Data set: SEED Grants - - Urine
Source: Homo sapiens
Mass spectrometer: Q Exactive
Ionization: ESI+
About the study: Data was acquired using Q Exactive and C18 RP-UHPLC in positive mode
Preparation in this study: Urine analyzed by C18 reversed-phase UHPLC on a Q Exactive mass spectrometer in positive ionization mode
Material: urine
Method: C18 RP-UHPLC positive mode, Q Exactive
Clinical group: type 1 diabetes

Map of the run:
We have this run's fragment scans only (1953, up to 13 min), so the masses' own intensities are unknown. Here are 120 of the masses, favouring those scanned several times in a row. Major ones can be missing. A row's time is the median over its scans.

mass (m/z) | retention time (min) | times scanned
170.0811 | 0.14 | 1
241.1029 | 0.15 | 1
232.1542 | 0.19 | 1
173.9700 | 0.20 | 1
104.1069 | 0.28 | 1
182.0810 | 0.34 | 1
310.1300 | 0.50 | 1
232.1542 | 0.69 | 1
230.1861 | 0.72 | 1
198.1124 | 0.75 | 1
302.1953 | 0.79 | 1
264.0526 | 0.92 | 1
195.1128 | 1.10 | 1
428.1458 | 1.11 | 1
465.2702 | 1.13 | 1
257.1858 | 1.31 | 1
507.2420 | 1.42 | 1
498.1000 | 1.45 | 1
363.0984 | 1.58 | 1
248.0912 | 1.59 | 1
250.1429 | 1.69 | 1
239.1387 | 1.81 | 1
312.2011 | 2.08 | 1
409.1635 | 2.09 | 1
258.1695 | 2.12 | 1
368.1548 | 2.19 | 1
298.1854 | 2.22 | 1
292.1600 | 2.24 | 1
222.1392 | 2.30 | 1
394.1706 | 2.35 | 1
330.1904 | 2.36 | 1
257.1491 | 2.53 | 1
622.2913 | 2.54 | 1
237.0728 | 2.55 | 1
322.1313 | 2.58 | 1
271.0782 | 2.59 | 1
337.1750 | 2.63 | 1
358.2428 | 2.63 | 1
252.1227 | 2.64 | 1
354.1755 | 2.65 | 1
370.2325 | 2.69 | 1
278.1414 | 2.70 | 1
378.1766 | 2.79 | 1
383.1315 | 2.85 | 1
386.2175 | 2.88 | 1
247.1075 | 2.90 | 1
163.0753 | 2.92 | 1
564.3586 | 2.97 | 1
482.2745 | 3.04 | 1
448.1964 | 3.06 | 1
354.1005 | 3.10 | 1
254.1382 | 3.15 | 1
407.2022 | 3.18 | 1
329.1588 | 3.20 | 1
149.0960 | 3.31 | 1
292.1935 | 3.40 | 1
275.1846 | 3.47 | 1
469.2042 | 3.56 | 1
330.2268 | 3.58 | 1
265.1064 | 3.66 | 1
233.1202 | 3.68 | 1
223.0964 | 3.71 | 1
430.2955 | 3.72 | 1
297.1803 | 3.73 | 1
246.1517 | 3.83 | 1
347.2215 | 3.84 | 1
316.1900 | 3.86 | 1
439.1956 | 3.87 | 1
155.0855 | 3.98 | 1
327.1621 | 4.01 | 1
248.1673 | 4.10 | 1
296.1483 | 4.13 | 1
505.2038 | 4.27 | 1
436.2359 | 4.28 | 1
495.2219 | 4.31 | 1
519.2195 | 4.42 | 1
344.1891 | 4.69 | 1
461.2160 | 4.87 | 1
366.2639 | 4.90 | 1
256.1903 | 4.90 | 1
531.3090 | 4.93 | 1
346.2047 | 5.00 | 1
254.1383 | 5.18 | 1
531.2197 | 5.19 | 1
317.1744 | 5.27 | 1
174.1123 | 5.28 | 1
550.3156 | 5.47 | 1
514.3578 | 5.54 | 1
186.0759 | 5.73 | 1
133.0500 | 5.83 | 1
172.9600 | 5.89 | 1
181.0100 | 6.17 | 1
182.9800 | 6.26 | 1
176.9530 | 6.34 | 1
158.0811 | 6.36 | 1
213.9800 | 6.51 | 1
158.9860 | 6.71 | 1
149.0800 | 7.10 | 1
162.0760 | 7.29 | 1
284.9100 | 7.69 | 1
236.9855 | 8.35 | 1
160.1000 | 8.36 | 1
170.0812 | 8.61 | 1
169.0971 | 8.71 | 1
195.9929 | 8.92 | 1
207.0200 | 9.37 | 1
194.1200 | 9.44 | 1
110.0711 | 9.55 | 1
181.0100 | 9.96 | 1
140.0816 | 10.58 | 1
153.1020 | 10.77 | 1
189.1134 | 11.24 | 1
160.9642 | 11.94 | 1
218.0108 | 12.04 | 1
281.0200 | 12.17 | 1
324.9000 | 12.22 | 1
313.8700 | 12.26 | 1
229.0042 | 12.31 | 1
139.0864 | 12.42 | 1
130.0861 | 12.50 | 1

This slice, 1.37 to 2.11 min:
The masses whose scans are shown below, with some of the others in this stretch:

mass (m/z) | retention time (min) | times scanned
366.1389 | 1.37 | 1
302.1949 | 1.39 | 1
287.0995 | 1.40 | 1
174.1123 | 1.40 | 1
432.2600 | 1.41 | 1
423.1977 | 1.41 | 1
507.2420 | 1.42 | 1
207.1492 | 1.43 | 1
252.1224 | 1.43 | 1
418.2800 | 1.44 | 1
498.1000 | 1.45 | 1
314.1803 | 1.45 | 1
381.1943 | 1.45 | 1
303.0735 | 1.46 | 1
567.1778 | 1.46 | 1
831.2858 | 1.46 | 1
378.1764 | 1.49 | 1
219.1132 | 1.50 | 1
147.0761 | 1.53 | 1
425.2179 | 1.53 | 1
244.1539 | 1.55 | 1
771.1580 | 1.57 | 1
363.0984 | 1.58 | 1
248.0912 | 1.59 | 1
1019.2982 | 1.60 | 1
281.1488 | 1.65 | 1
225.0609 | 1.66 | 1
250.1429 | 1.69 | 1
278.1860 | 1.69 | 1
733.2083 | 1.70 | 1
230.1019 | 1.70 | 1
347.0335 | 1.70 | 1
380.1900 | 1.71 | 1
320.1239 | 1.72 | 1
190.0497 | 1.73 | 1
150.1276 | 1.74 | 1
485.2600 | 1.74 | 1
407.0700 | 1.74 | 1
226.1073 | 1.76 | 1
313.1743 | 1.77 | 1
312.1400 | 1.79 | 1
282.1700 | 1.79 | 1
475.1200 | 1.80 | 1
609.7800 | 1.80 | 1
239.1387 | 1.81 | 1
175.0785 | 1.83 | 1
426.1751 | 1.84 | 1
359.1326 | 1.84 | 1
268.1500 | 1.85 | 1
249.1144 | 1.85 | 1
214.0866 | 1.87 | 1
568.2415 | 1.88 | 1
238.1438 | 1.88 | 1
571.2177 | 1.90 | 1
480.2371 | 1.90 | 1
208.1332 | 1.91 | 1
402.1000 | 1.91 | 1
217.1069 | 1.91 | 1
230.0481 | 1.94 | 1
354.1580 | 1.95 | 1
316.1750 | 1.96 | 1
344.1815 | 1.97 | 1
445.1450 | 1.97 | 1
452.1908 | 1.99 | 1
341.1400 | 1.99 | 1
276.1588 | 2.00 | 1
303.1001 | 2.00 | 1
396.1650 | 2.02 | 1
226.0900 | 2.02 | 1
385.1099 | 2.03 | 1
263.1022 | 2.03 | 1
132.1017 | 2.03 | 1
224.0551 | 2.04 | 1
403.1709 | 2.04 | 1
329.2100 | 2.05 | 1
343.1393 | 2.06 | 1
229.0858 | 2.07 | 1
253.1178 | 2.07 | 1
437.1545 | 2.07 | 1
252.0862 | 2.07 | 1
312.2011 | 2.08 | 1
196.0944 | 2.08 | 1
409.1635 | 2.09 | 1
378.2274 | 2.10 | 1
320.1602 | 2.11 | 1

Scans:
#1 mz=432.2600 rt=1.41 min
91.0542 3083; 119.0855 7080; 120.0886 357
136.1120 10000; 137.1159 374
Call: Fragments with one fitting formula: 136.1120 C9H14N+, 119.0855 C9H11+, 91.0542 C7H7+. Formula candidates: C21H38NO8+ 0.08.

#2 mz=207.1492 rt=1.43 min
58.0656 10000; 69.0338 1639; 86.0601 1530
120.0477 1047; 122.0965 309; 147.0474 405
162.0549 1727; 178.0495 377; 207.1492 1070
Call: [M+H]+ of C12H18N2O; best candidate, uncertain: Norlidocaine, CCNCC(=O)Nc1c(C)cccc1C.
Possible structures for C12H18N2O [M+H]+ (probability):
  Norlidocaine, CCNCC(=O)Nc1c(C)cccc1C (0.58)
  2-amino-2',6'-butyroxylidide, CCC(N)C(=O)Nc1c(C)cccc1C (0.04)
  other (0.38)

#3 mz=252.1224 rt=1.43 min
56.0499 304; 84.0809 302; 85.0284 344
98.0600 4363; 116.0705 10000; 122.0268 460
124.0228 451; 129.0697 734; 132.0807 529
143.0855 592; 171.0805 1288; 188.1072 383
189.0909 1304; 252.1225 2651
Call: Peaks explained: 189.0909 C12H13O2+, 116.0705 C5H10NO2+, 98.0600 C5H8NO+. C13H18NO4+; most likely C13H17NO4 as [M+H]+. No structure assigned.

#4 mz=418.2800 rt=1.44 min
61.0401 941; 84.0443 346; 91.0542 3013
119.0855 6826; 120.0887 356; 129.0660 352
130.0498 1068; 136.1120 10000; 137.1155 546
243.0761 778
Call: Fragments with one fitting formula: 136.1120 C9H14N+, 130.0498 C5H8NO3+, 119.0855 C9H11+, 91.0542 C7H7+.

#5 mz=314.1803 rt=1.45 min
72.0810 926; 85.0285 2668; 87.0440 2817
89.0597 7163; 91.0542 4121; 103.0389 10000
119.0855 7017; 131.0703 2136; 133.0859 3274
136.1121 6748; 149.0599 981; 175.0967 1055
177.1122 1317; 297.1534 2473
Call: Best ion formula, uncertain: C12H28NO8+.

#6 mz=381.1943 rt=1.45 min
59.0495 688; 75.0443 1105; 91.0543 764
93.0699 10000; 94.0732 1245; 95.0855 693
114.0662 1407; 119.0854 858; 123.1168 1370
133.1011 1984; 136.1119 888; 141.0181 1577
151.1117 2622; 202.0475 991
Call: Best ion formula, uncertain: C16H30NO9+. What was isolated is the M+1 isotope of that ion.

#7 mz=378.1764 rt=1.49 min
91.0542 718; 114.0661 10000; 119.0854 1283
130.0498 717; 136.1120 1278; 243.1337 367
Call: Fragments with one fitting formula: 136.1120 C9H14N+, 130.0498 C5H8NO3+, 119.0854 C9H11+, 114.0661 C4H8N3O+, 91.0542 C7H7+. Formula candidates: C17H24N5O5+ 0.35.

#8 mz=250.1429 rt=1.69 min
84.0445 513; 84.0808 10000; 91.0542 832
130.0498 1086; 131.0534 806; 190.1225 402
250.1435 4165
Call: Best ion formula, uncertain: C14H20NO3+.

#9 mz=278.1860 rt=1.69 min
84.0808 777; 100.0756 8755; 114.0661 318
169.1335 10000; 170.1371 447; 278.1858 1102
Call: C15H24N3O2+; most likely C15H23N3O2 as [M+H]+. No structure assigned.

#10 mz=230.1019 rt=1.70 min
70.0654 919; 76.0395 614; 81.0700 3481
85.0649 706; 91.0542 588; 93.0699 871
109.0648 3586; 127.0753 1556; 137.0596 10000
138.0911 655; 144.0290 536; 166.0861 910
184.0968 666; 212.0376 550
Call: Composition C10H16NO5+; not identified further. Likely class: Carboxylic acids and derivatives.

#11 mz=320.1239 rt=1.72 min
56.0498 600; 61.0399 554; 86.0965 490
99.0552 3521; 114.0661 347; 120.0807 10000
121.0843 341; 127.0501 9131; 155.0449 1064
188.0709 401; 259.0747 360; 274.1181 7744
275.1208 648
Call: C15H18N3O5+; most likely C15H17N3O5 as [M+H]+. No structure assigned. Likely class: Carboxylic acids and derivatives.
Possible structures for C15H17N3O5 [M+H]+ (probability):
  CN1CC(=O)N(CC(=O)NC(Cc2ccccc2)C(=O)O)C1=O (0.45)
  other (0.55)

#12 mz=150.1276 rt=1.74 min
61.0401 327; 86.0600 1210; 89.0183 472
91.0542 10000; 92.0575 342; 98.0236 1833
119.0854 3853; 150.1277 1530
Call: Assigned product ions: 119.0854 C9H11+, 91.0542 C7H7+. Composition C10H16N+; not identified further. Likely class: Benzene and substituted derivatives.

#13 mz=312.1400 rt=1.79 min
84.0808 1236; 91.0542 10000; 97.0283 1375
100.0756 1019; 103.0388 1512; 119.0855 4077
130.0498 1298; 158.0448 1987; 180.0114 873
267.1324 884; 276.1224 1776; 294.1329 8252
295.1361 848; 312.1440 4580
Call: Fragments with one fitting formula: 158.0448 C6H8NO4+, 119.0855 C9H11+, 103.0388 C4H7O3+, 97.0283 C5H5O2+, 91.0542 C7H7+.

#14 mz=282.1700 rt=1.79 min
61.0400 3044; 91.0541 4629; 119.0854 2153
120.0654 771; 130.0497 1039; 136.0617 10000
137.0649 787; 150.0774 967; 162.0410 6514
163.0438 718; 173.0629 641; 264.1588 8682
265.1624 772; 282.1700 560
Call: Mass differences fit H2O to 264.1588. Best ion formula, uncertain: C15H24NO4+.

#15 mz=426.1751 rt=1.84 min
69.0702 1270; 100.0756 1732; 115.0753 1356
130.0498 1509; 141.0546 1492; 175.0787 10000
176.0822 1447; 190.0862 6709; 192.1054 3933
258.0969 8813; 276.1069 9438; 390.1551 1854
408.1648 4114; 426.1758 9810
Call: Mass differences fit H2O to 408.1648, 2 H2O to 390.1551. Fragments with one fitting formula: 141.0546 C7H9O3+, 130.0498 C5H8NO3+, 115.0753 C6H11O2+, 100.0756 C5H10NO+, 69.0702 C5H9+.

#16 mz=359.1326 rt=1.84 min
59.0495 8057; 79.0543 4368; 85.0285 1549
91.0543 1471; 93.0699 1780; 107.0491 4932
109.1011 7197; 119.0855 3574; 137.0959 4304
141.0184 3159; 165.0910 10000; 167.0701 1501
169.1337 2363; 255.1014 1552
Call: Fragments with one fitting formula: 137.0959 C9H13O+, 109.1011 C8H13+, 107.0491 C7H7O+, 79.0543 C6H7+, 59.0495 C3H7O+.

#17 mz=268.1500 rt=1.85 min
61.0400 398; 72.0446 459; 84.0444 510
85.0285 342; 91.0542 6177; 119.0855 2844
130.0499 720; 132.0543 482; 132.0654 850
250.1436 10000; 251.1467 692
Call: Fragments with one fitting formula: 132.0654 C5H10NO3+, 130.0499 C5H8NO3+, 84.0444 C4H6NO+.

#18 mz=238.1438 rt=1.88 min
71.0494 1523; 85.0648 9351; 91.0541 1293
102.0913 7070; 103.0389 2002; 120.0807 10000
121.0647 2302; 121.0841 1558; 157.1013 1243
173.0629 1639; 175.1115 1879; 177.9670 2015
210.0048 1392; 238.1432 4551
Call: Best ion formula, uncertain: C13H20NO3+.

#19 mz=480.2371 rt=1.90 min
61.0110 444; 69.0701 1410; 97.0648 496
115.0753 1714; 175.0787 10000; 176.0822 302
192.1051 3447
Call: Fragments with one fitting formula: 115.0753 C6H11O2+, 69.0701 C5H9+.

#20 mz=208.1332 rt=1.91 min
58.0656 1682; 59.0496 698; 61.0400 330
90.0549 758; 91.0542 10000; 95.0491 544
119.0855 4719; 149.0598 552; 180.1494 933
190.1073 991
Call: Composition C12H18NO2+; not identified further.

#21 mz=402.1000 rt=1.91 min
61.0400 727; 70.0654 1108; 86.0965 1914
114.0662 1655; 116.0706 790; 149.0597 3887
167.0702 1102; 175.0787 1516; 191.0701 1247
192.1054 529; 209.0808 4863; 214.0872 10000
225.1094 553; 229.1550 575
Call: Fragments with one fitting formula: 116.0706 C5H10NO2+, 114.0662 C4H8N3O+, 86.0965 C5H12N+, 70.0654 C4H8N+.

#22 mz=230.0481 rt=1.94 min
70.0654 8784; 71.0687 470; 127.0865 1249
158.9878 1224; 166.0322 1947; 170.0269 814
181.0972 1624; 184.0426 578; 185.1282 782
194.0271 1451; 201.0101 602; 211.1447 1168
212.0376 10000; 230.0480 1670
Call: Mass differences fit H2O to 212.0376, 2 H2O to 194.0271, CH2O2 + H2O to 166.0322. Best ion formula, uncertain: C9H12NO4S+.

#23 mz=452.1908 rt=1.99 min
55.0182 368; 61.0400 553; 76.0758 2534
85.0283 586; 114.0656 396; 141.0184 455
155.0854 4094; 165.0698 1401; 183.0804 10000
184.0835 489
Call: Assigned product ions: 183.0804 C13H11O+, 165.0698 C13H9+, 155.0854 C12H11+, 141.0184 C6H5O4+, 85.0283 C4H5O2+. Best ion formula, uncertain: C22H30NO9+.

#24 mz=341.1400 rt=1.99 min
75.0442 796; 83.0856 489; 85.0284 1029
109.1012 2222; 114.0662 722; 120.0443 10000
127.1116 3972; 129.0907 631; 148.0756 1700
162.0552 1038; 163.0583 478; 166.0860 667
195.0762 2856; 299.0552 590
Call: Fragments with one fitting formula: 127.1116 C8H15O+, 114.0662 C4H8N3O+, 109.1012 C8H13+, 85.0284 C4H5O2+, 75.0442 C3H7O2+.

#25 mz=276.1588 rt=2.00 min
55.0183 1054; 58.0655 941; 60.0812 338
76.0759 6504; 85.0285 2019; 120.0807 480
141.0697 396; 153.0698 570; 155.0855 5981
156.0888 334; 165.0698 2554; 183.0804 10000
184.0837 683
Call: Composition C16H22NO3+; not identified further.

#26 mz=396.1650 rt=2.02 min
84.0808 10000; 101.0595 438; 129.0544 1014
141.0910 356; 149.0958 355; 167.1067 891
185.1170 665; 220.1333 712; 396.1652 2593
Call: Formula candidates: C19H26NO8+ 0.75. If C19H26NO8+: fragments: 220.1333 C13H18NO2+, 185.1170 C10H17O3+, 167.1067 C10H15O2+, 129.0544 C6H9O3+, 101.0595 C5H9O2+.

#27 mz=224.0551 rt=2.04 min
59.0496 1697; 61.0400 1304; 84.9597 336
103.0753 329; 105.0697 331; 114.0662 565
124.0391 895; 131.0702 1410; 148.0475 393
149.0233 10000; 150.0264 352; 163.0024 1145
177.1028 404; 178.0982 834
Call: Composition C10H10NO5+; not identified further.

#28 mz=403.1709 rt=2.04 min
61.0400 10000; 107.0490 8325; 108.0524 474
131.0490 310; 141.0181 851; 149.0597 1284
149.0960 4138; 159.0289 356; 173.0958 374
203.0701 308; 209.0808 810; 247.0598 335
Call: Fragments with one fitting formula: 149.0960 C10H13O+, 107.0490 C7H7O+. Formula candidates: C17H27N2O9+ 0.69.

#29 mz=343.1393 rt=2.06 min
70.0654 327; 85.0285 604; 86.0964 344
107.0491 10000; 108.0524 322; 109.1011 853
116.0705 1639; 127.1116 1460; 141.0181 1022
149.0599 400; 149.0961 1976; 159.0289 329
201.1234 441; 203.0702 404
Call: Fragments with one fitting formula: 149.0961 C10H13O+, 127.1116 C8H15O+, 116.0705 C5H10NO2+, 109.1011 C8H13+, 107.0491 C7H7O+. Formula candidates: C17H19N4O4+ 0.50.

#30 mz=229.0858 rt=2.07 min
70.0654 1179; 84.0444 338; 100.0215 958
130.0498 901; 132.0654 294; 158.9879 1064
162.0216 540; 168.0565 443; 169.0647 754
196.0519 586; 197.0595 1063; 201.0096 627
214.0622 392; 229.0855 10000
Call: Mass differences fit CH4O to 197.0595, C2H4O2 to 169.0647. Fragments with one fitting formula: 84.0444 C4H6NO+, 70.0654 C4H8N+.

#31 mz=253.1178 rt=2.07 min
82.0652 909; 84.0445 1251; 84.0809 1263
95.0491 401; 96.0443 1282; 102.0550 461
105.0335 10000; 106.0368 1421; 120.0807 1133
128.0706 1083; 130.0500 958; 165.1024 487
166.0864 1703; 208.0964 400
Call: Assigned ions: 166.0864 C9H12NO2+, 105.0335 C7H5O+, 96.0443 C5H6NO+. C12H17N2O4+; most likely C12H16N2O4 as [M+H]+. No structure assigned. Likely class: Carboxylic acids and derivatives.

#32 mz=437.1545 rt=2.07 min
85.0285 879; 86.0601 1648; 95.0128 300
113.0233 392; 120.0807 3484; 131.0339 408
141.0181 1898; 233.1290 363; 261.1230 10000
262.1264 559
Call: C20H25N2O9+; most likely C20H24N2O9 as [M+H]+. No structure assigned. Likely class: Organooxygen compounds.
Possible structures for C20H24N2O9 [M+H]+ (probability):
  O=C(O)C1OC(OC2CC3C(=O)NC(Cc4ccccc4)C(=O)N3C2)C(O)C(O)C1O (in silico) (0.19)
  other (0.81)

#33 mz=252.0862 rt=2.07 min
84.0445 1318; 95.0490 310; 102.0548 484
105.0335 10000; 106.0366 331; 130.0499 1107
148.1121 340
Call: Fragments: 130.0499 C5H8NO3+, 105.0335 C7H5O+, 102.0548 C4H8NO2+, 84.0445 C4H6NO+. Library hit: 2-(phenylcarbonylamino)pentanedioic acid; C12H13NO5; [M+H]+; O=C(O)CCC(NC(=O)c1ccccc1)C(=O)O. Belongs to Organic acids and derivatives / Carboxylic acids and derivatives.

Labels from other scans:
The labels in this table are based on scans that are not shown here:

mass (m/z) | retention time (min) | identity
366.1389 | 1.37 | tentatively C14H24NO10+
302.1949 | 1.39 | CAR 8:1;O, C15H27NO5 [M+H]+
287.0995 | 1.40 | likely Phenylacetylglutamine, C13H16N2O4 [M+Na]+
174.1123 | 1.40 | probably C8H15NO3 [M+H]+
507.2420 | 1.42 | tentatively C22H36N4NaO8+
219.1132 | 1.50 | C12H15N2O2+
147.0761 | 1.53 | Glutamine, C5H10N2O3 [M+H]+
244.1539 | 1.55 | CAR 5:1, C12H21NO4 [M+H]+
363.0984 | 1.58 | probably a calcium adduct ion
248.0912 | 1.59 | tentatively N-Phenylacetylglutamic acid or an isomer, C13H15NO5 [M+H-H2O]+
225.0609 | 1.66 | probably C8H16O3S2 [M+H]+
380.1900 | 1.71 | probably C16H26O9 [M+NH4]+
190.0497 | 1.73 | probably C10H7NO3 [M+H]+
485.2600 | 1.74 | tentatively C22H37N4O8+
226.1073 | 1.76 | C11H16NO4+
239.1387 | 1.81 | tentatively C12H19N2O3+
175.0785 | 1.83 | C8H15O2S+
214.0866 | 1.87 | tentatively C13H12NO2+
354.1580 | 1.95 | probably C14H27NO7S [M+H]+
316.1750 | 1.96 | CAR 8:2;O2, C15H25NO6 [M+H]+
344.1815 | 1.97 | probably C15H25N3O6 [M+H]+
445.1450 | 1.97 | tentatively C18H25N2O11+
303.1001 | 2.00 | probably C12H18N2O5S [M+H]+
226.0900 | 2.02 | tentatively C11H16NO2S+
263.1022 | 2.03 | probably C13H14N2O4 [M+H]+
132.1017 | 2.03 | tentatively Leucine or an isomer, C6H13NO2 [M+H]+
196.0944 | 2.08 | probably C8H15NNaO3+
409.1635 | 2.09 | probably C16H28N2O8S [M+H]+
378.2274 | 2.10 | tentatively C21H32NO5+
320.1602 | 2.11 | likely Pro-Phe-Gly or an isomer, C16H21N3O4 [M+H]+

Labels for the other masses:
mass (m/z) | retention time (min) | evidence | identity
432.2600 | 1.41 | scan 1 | unknown
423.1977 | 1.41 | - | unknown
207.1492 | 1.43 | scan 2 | tentatively Norlidocaine, C12H18N2O [M+H]+
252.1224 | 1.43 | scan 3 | probably C13H17NO4 [M+H]+
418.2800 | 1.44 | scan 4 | unknown
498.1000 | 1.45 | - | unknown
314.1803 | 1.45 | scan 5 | tentatively C12H28NO8+
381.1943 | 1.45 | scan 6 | perhaps an isotope peak of C16H30NO9+
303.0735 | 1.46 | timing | probably [M+K]+ of the molecule that gives 287.0995 (likely Phenylacetylglutamine)
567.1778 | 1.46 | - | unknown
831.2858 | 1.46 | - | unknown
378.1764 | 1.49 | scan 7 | unknown
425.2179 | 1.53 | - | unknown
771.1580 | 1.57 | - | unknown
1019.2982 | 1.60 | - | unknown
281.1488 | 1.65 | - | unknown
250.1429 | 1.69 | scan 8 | tentatively C14H20NO3+
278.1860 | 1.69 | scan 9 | probably C15H23N3O2 [M+H]+
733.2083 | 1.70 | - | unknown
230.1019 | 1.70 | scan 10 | C10H16NO5+
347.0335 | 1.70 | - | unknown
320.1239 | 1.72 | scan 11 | probably C15H17N3O5 [M+H]+
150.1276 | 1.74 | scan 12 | C10H16N+
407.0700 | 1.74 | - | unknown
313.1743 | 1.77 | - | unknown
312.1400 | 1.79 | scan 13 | unknown
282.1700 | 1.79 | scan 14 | tentatively C15H24NO4+
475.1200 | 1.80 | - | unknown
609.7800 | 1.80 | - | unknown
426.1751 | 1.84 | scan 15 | unknown
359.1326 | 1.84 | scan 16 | unknown
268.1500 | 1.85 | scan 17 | unknown
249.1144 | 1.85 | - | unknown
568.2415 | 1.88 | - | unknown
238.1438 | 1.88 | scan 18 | tentatively C13H20NO3+
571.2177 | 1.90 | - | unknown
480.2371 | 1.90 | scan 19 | unknown
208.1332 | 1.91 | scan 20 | C12H18NO2+
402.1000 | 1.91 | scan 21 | unknown
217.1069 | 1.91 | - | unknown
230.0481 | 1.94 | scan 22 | tentatively C9H12NO4S+
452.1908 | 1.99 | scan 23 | tentatively C22H30NO9+
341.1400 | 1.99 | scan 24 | unknown
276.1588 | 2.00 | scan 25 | C16H22NO3+
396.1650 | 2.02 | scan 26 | unknown
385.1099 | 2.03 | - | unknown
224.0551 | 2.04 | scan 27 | C10H10NO5+
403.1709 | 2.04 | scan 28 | unknown
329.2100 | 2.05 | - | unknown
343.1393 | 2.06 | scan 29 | unknown
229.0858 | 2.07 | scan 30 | unknown
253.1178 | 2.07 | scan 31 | probably C12H16N2O4 [M+H]+
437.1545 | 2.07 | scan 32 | probably C20H24N2O9 [M+H]+
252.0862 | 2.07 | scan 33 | putatively 2-(phenylcarbonylamino)pentanedioic acid, C12H13NO5 [M+H]+
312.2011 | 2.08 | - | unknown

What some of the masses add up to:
- At 1.40 min, 2 masses probably come from one molecule, likely Phenylacetylglutamine (C13H16N2O4): 287.0995 [M+Na]+ and 303.0735 [M+K]+.